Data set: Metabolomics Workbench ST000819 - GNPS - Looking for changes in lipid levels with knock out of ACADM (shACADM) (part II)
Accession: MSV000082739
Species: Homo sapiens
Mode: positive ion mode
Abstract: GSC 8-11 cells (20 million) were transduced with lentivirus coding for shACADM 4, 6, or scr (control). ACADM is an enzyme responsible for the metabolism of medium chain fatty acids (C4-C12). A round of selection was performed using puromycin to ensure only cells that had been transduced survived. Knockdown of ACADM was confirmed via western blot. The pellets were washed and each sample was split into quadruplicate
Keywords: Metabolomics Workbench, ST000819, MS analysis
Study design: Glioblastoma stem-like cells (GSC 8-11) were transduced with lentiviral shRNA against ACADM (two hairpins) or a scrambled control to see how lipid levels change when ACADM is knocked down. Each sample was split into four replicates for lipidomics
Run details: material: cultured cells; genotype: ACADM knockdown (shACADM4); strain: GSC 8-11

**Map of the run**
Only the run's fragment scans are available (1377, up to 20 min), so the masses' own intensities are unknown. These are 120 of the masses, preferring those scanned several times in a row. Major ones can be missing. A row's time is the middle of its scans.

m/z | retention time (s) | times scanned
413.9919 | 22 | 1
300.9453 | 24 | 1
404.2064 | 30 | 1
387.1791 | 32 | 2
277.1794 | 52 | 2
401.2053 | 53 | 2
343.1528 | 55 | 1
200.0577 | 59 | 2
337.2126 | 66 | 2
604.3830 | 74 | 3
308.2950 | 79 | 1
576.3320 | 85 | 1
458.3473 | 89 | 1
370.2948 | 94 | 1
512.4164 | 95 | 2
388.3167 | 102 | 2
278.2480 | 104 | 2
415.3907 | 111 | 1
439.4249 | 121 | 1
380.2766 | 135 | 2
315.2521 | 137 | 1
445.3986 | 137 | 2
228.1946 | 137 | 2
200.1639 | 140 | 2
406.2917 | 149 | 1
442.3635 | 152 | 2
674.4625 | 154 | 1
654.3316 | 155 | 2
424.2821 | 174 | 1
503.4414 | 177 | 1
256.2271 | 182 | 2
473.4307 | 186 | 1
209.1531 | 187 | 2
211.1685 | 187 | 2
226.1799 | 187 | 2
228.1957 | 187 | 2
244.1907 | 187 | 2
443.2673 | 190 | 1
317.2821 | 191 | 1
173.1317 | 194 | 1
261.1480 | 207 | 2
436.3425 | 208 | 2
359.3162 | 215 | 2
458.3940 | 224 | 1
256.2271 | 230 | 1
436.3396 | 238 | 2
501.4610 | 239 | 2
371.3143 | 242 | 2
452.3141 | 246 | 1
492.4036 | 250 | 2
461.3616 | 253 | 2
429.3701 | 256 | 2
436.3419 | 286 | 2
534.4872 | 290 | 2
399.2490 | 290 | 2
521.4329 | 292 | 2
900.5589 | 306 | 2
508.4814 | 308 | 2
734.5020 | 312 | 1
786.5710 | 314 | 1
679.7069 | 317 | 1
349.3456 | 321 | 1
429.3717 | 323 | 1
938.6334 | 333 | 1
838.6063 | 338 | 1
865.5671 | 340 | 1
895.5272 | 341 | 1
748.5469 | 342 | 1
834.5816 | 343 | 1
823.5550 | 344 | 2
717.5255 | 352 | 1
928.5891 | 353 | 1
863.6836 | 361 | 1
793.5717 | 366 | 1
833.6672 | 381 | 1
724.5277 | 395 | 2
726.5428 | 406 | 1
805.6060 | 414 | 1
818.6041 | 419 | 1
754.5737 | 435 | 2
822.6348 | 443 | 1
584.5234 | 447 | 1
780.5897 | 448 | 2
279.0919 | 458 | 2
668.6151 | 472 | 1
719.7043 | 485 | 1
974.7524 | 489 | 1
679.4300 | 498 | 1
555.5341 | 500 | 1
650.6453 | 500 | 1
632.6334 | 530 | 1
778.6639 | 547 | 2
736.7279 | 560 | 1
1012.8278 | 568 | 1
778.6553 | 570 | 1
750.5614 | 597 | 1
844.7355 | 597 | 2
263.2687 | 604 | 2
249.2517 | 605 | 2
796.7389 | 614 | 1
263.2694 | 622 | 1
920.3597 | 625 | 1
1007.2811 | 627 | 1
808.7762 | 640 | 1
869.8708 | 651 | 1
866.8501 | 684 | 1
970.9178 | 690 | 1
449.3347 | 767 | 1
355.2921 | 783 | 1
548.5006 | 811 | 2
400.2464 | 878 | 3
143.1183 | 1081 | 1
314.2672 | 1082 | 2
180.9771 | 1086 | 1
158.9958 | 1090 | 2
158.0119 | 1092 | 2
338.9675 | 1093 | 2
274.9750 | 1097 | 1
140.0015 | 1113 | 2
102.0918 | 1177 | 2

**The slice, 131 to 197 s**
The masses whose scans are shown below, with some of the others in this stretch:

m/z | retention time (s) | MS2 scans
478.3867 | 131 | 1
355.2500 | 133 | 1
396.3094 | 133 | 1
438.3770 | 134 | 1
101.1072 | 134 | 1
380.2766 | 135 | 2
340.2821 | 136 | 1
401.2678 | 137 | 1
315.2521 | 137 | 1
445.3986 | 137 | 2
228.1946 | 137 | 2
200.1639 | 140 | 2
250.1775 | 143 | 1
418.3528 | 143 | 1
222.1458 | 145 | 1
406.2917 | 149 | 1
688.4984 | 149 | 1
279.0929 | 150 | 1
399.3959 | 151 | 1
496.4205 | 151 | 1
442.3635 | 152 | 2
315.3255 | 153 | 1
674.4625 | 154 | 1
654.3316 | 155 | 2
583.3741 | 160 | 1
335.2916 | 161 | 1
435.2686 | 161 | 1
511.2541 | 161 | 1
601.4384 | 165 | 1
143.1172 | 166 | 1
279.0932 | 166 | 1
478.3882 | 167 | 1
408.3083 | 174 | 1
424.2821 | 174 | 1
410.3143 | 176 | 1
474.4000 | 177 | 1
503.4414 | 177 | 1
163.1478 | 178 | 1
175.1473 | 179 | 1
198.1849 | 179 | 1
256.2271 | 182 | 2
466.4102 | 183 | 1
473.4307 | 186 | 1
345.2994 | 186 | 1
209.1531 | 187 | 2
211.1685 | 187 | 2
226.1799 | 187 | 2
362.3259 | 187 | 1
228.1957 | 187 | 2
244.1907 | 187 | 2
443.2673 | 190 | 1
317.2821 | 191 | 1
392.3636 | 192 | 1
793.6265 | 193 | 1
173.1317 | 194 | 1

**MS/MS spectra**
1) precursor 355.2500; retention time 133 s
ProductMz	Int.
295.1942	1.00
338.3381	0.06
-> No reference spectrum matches. Candidate ion formulas, none certain: C19H36N2O2P+ 0.31.

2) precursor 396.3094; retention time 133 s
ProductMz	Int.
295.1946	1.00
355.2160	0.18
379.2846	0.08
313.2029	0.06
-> Composition C23H42NO4+; not identified further. Some main peaks are unassigned, so the spectrum may be mixed.

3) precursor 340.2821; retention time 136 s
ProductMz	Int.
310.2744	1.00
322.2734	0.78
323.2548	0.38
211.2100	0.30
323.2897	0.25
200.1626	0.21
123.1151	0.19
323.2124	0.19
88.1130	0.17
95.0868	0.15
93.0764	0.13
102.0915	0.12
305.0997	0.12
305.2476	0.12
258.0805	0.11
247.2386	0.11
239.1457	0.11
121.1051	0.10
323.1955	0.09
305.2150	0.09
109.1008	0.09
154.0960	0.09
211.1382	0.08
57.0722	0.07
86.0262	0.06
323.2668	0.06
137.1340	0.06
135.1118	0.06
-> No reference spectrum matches. Formula: undetermined. Mass differences fit NH3 to 323.2548. Low-mass fragments fit 135.1118 C5H15N2O2+, 109.1008 C8H13+, 88.1130 C5H14N+.

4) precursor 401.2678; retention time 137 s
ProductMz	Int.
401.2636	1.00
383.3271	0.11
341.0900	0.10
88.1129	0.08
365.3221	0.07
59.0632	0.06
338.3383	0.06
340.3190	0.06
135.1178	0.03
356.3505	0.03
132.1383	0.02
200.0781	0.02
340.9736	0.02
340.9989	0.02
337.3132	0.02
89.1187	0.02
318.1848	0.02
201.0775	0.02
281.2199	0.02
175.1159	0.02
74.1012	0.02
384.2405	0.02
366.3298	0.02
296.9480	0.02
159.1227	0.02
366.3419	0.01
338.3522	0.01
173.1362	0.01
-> Tentative composition C23H38NaO4+. This ion alone may not settle the call.

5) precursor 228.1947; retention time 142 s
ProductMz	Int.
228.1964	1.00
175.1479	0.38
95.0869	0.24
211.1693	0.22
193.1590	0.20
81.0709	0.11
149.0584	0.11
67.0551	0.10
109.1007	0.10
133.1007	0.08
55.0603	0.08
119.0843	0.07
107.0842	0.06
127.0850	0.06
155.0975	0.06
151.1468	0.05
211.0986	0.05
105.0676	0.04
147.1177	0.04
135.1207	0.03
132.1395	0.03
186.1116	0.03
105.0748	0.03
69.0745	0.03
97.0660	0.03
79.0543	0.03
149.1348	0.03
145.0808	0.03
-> Composition C13H26NO2+; not identified further. Likely class: Fatty Acyls.
Fragment ions: 228.1964 = precursor | 211.1693 = C13H23O2+ (loss of NH3) | 193.1590 = C13H21O+ (loss of H2O + NH3) | 175.1479 = C13H19+ (loss of 2 H2O + NH3) | 147.1177 = C11H15+ | 133.1007 = C10H13+ | 109.1007 = C8H13+ (loss of C5H13NO2) | 79.0543 = C6H7+ | 67.0551 = C5H7+ (loss of C8H19NO2)

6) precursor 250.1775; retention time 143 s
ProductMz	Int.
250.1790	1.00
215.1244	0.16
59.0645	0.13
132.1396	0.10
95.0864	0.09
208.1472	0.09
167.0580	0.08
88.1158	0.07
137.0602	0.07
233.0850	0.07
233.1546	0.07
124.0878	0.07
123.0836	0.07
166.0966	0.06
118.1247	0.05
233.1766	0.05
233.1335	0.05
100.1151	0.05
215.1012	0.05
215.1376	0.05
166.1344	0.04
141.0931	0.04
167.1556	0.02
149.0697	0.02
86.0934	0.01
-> Composition C13H25NNaO2+; not identified further. This ion alone may not settle the call.

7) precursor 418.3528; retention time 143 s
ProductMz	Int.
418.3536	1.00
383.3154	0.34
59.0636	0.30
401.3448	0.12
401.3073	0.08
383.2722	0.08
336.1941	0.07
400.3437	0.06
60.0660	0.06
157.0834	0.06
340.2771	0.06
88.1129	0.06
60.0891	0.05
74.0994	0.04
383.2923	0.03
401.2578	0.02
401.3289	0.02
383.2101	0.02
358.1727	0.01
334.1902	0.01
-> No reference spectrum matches. Formula: undetermined. Mass differences fit H2O to 400.3437, H2O + NH3 to 383.3154. Low-mass fragments fit 88.1129 C5H14N+.

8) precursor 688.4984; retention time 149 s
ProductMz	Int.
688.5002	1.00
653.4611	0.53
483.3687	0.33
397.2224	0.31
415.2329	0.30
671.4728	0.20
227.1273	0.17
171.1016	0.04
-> Tentative composition C37H70NO10+.
Fragment ions: 688.5002 = precursor | 671.4728 = C37H67O10+ (loss of NH3) | 653.4611 = C37H65O9+ (loss of H2O + NH3) | 483.3687 = C28H51O6+ | 415.2329 = C21H35O8+ | 227.1273 = C12H19O4+ | 171.1016 = C9H15O3+

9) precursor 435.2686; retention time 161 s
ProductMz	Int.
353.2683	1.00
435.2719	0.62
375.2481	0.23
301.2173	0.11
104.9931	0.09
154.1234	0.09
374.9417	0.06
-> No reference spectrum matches. Formula: undetermined. Mass differences fit C2H4O2 to 375.2481. Low-mass fragments fit 154.1234 C9H16NO+.

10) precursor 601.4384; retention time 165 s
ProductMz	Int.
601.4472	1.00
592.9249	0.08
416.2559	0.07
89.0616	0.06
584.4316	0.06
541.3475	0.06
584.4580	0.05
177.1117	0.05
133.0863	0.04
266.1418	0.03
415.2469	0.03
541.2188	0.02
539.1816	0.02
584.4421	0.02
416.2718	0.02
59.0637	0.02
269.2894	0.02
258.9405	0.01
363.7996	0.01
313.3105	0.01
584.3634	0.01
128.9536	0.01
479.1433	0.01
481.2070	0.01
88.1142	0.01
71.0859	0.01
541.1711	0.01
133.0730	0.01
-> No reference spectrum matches. Formula: undetermined. Low-mass fragments fit 133.0863 C6H13O3+, 71.0859 C5H11+. Possible markers: 133.0863 (polyethylene glycol unit).

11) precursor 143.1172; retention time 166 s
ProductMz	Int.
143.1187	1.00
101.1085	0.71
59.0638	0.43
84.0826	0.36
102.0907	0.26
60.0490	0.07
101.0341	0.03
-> Tentative composition C7H15N2O+. This spectrum alone may not be enough to confirm it.

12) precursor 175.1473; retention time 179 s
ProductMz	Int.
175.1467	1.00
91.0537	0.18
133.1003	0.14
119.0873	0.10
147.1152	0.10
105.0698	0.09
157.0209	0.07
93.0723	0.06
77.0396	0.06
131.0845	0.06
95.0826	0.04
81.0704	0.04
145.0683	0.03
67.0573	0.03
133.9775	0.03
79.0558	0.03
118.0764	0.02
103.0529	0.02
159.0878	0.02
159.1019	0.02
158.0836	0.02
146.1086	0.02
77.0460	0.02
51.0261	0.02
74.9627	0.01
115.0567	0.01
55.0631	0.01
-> Composition C13H19+; not identified further. This scan alone may not settle the call.

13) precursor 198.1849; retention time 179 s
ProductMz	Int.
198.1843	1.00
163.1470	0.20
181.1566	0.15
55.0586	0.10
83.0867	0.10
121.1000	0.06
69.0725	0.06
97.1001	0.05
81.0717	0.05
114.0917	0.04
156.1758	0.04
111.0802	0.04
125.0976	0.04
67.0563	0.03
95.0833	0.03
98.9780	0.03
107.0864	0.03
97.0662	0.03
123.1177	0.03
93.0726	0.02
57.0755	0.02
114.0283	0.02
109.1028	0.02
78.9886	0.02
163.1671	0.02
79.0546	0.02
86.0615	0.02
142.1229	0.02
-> Composition C12H24NO+; not identified further. This scan alone may not settle the call.

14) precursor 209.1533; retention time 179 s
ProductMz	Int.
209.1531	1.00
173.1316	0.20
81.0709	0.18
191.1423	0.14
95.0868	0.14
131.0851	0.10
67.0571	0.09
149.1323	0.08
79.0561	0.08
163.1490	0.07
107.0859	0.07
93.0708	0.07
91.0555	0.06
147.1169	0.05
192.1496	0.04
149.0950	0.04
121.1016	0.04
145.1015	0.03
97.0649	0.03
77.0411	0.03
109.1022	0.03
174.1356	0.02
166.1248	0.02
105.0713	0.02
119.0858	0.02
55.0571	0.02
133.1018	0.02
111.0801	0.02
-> Composition C13H21O2+; not identified further.
Fragment ions: 209.1531 = precursor | 192.1496 = C13H20O+• | 191.1423 = C13H19O+ (loss of H2O) | 173.1316 = C13H17+ (loss of 2 H2O) | 163.1490 = C12H19+ (loss of CH2O2) | 149.1323 = C11H17+ (loss of C2H4O2) | 149.0950 = C10H13O+ (loss of C3H8O) | 147.1169 = C11H15+ (loss of C2H6O2) | 145.1015 = C11H13+ | 133.1018 = C10H13+ (loss of C3H8O2) | 131.0851 = C10H11+ | 121.1016 = C9H13+ (loss of C4H8O2) | 119.0858 = C9H11+ (loss of C4H10O2) | 111.0801 = C7H11O+ (loss of C6H10O) | 107.0859 = C8H11+ (loss of C5H10O2) | 97.0649 = C6H9O+ (loss of C7H12O) | 93.0708 = C7H9+ (loss of C6H12O2) | 81.0709 = C6H9+ (loss of C7H12O2)

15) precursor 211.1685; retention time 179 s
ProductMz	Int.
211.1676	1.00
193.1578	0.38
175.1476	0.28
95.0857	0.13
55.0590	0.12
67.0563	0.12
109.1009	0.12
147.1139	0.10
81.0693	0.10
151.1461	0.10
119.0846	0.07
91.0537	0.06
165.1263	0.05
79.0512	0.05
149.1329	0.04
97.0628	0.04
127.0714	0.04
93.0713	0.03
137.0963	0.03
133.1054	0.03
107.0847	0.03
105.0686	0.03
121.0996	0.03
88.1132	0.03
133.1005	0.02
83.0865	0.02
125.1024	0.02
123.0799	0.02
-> Composition C13H23O2+; not identified further.
Fragment ions: 211.1676 = precursor | 193.1578 = C13H21O+ (loss of H2O) | 175.1476 = C13H19+ (loss of 2 H2O) | 165.1263 = C11H17O+ (loss of C2H6O) | 149.1329 = C11H17+ (loss of C2H6O2) | 137.0963 = C9H13O+ (loss of C4H10O) | 133.1005 = C10H13+ | 123.0799 = C8H11O+ (loss of C5H12O) | 109.1009 = C8H13+ (loss of C5H10O2) | 107.0847 = C8H11+ (loss of C5H12O2) | 95.0857 = C7H11+ (loss of C6H12O2) | 91.0537 = C7H7+ | 83.0865 = C6H11+ (loss of C7H12O2) | 81.0693 = C6H9+ (loss of C7H14O2)

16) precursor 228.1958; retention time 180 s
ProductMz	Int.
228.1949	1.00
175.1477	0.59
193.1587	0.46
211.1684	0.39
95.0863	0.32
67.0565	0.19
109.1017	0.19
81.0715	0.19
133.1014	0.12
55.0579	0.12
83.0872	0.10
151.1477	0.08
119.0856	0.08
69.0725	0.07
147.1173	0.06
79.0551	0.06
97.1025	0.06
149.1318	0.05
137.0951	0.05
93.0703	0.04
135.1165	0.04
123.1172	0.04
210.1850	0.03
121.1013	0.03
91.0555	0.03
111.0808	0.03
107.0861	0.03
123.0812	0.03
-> Composition C13H26NO2+; not identified further. Likely class: Fatty Acyls.
Fragment ions: 228.1949 = precursor | 211.1684 = C13H23O2+ (loss of NH3) | 210.1850 = C13H24NO+ (loss of H2O) | 193.1587 = C13H21O+ (loss of H2O + NH3) | 175.1477 = C13H19+ (loss of 2 H2O + NH3) | 151.1477 = C11H19+ (loss of C2H7NO2) | 149.1318 = C11H17+ | 147.1173 = C11H15+ | 135.1165 = C10H15+ | 133.1014 = C10H13+ | 123.1172 = C9H15+ (loss of C4H11NO2) | 123.0812 = C8H11O+ | 121.1013 = C9H13+ | 119.0856 = C9H11+ | 111.0808 = C7H11O+ (loss of C6H15NO) | 109.1017 = C8H13+ (loss of C5H13NO2) | 107.0861 = C8H11+ | 95.0863 = C7H11+ (loss of C6H15NO2) | 93.0703 = C7H9+ | 79.0551 = C6H7+

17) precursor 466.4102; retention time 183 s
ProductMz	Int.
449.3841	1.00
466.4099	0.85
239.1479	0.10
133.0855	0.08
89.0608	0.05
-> Tentatively CCCCCCCCCCCCCCCOCCOCCOCCOCCOCCO or a related isomer (C25H52O6, [M+NH4]+).
Fragment ions: 466.4099 = precursor | 449.3841 = C25H53O6+ (loss of NH3) | 239.1479 = C10H23O6+

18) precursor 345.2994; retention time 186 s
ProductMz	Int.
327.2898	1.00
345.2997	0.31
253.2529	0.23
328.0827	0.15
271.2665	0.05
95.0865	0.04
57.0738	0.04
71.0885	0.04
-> Likely formula C20H40O4 ([M+H]+, ion C20H41O4+). This scan alone may not settle the call.
Fragment ions: 345.2997 = precursor | 327.2898 = C20H39O3+ (loss of H2O) | 253.2529 = C17H33O+ (loss of C3H8O3) | 95.0865 = C7H11+

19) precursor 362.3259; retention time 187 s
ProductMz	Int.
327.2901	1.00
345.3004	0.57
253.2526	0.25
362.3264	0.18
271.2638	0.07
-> Appears at about the same time as scan 18, and the two masses fit one molecule, C20H40O4, as [M+H]+ there and [M+NH4]+ here. Likely the lipid MG 17:0 (C20H40O4, [M+NH4]+).
Fragment ions: 362.3264 = precursor | 345.3004 = C20H41O4+ (loss of NH3) | 327.2901 = C20H39O3+ (loss of H2O + NH3) | 271.2638 = C17H35O2+ (loss of C3H9NO2) | 253.2526 = C17H33O+

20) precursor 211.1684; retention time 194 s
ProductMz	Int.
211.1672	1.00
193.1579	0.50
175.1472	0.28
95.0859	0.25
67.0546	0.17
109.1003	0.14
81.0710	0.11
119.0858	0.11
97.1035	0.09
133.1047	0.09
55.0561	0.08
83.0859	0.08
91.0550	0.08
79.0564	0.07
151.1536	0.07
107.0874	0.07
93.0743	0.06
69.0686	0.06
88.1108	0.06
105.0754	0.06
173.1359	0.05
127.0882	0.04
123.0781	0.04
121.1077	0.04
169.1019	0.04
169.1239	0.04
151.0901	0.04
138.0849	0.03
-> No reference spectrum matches. Formula: undetermined. Mass differences fit H2O to 193.1579, 2 H2O to 175.1472. Low-mass fragments fit 95.0859 C7H11+, 83.0859 C6H11+, 67.0546 C5H7+.

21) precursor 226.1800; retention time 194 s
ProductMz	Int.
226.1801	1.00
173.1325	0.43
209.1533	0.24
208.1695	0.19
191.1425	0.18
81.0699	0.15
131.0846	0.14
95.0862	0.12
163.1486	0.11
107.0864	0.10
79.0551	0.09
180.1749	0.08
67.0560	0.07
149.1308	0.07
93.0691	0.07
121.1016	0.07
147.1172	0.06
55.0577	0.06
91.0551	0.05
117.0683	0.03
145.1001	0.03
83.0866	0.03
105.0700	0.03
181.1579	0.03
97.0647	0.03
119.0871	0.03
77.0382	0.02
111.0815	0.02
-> Composition C13H24NO2+; not identified further.
Fragment ions: 226.1801 = precursor | 209.1533 = C13H21O2+ (loss of NH3) | 208.1695 = C13H22NO+ (loss of H2O) | 191.1425 = C13H19O+ (loss of H2O + NH3) | 181.1579 = C12H21O+ (loss of CH3NO) | 180.1749 = C12H22N+ (loss of CH2O2) | 173.1325 = C13H17+ (loss of 2 H2O + NH3) | 163.1486 = C12H19+ (loss of CH5NO2) | 147.1172 = C11H15+ | 145.1001 = C11H13+ | 131.0846 = C10H11+ | 121.1016 = C9H13+ (loss of C4H11NO2) | 107.0864 = C8H11+ (loss of C5H13NO2) | 105.0700 = C8H9+ | 97.0647 = C6H9O+ (loss of C7H15NO) | 95.0862 = C7H11+ (loss of C6H13NO2) | 93.0691 = C7H9+ (loss of C6H15NO2) | 91.0551 = C7H7+ | 81.0699 = C6H9+ (loss of C7H15NO2) | 79.0551 = C6H7+ (loss of C7H17NO2) | 77.0382 = C6H5+

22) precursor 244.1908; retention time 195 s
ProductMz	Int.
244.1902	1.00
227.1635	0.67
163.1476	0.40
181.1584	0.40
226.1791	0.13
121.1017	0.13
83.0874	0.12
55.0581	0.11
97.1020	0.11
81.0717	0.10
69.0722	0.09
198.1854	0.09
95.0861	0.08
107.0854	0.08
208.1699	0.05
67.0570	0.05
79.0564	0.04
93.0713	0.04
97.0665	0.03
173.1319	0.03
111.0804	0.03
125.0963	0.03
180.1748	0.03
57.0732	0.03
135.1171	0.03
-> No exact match. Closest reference: Brassylic acid, O=C(O)CCCCCCCCCCCC(=O)O ([M+H]+ 245.1747), shifted by -0.9840 (+HN -O). Likely C13H25NO3, observed as [M+H]+. Reads as O replaced by NH (such as acid to amide). Treat the relationship as a lead only.
Fragment ions: 244.1902 = precursor | 227.1635 = C13H23O3+ (loss of NH3) | 226.1791 = C13H24NO2+ (loss of H2O) | 208.1699 = C13H22NO+ (loss of 2 H2O) | 198.1854 = C12H24NO+ (loss of CH2O2) | 181.1584 = C12H21O+ (loss of CH5NO2) | 180.1748 = C12H22N+ (loss of CH2O2 + H2O) | 173.1319 = C13H17+ | 163.1476 = C12H19+ | 135.1171 = C10H15+ | 125.0963 = C8H13O+ (loss of C5H13NO2) | 121.1017 = C9H13+ | 111.0804 = C7H11O+ (loss of C6H15NO2) | 107.0854 = C8H11+ | 97.1020 = C7H13+ (loss of C6H13NO3) | 95.0861 = C7H11+ (loss of C6H15NO3)

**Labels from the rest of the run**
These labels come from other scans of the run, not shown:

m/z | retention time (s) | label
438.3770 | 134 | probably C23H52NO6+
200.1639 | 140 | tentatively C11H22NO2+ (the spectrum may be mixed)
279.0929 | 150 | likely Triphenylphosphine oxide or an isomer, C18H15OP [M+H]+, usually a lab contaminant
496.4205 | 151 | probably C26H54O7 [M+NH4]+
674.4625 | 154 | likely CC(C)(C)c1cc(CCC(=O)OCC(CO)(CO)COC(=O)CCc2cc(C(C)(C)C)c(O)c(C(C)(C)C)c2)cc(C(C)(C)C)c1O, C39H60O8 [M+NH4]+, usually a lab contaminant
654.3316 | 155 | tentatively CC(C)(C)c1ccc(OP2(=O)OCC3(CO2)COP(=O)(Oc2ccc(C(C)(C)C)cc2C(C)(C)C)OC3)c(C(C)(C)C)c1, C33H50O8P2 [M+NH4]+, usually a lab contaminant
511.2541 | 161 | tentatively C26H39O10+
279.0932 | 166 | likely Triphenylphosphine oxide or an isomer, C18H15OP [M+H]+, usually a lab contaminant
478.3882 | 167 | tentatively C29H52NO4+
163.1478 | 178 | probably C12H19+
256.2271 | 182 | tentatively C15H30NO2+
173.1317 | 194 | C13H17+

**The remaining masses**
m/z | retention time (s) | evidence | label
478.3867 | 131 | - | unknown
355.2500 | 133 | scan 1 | unknown
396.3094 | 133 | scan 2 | probably C23H42NO4+ (the spectrum may be mixed)
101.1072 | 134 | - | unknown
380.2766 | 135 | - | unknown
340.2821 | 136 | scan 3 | unknown
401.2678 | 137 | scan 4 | tentatively C23H38NaO4+
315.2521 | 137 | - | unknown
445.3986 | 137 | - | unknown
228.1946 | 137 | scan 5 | C13H26NO2+
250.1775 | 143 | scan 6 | probably C13H25NNaO2+
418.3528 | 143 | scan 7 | unknown
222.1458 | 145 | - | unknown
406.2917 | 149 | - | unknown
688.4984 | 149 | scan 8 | tentatively C37H70NO10+
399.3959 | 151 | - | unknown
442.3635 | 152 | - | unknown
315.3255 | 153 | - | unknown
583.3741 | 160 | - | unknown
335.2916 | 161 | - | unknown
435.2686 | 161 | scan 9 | unknown
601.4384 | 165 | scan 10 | unknown
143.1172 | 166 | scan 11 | tentatively C7H15N2O+
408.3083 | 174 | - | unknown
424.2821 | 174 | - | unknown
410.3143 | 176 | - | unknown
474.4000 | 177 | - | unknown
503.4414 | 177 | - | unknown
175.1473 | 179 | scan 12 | probably C13H19+
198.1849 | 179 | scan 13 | probably C12H24NO+
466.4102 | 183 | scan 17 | tentatively CCCCCCCCCCCCCCCOCCOCCOCCOCCOCCO or an isomer, C25H52O6 [M+NH4]+, usually a lab contaminant
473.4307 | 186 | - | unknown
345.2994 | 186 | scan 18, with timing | probably [M+H]+ of the molecule that gives 362.3259 (likely MG 17:0)
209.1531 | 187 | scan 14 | C13H21O2+
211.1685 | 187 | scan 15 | C13H23O2+
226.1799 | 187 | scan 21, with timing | probably [M+H-H2O]+ of the molecule that gives 244.1907 (C13H25NO3)
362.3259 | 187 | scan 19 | likely MG 17:0, C20H40O4 [M+NH4]+
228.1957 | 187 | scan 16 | C13H26NO2+
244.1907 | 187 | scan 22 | probably C13H25NO3 [M+H]+
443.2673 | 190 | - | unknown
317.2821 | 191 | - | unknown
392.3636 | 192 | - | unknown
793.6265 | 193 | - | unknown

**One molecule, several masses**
- At 187 s, 2 masses probably come from one molecule, likely MG 17:0 (C20H40O4): 362.3259 [M+NH4]+ and 345.2994 [M+H]+.
- At 187 s, 2 masses probably come from one molecule, C13H25NO3: 244.1907 [M+H]+ and 226.1799 [M+H-H2O]+.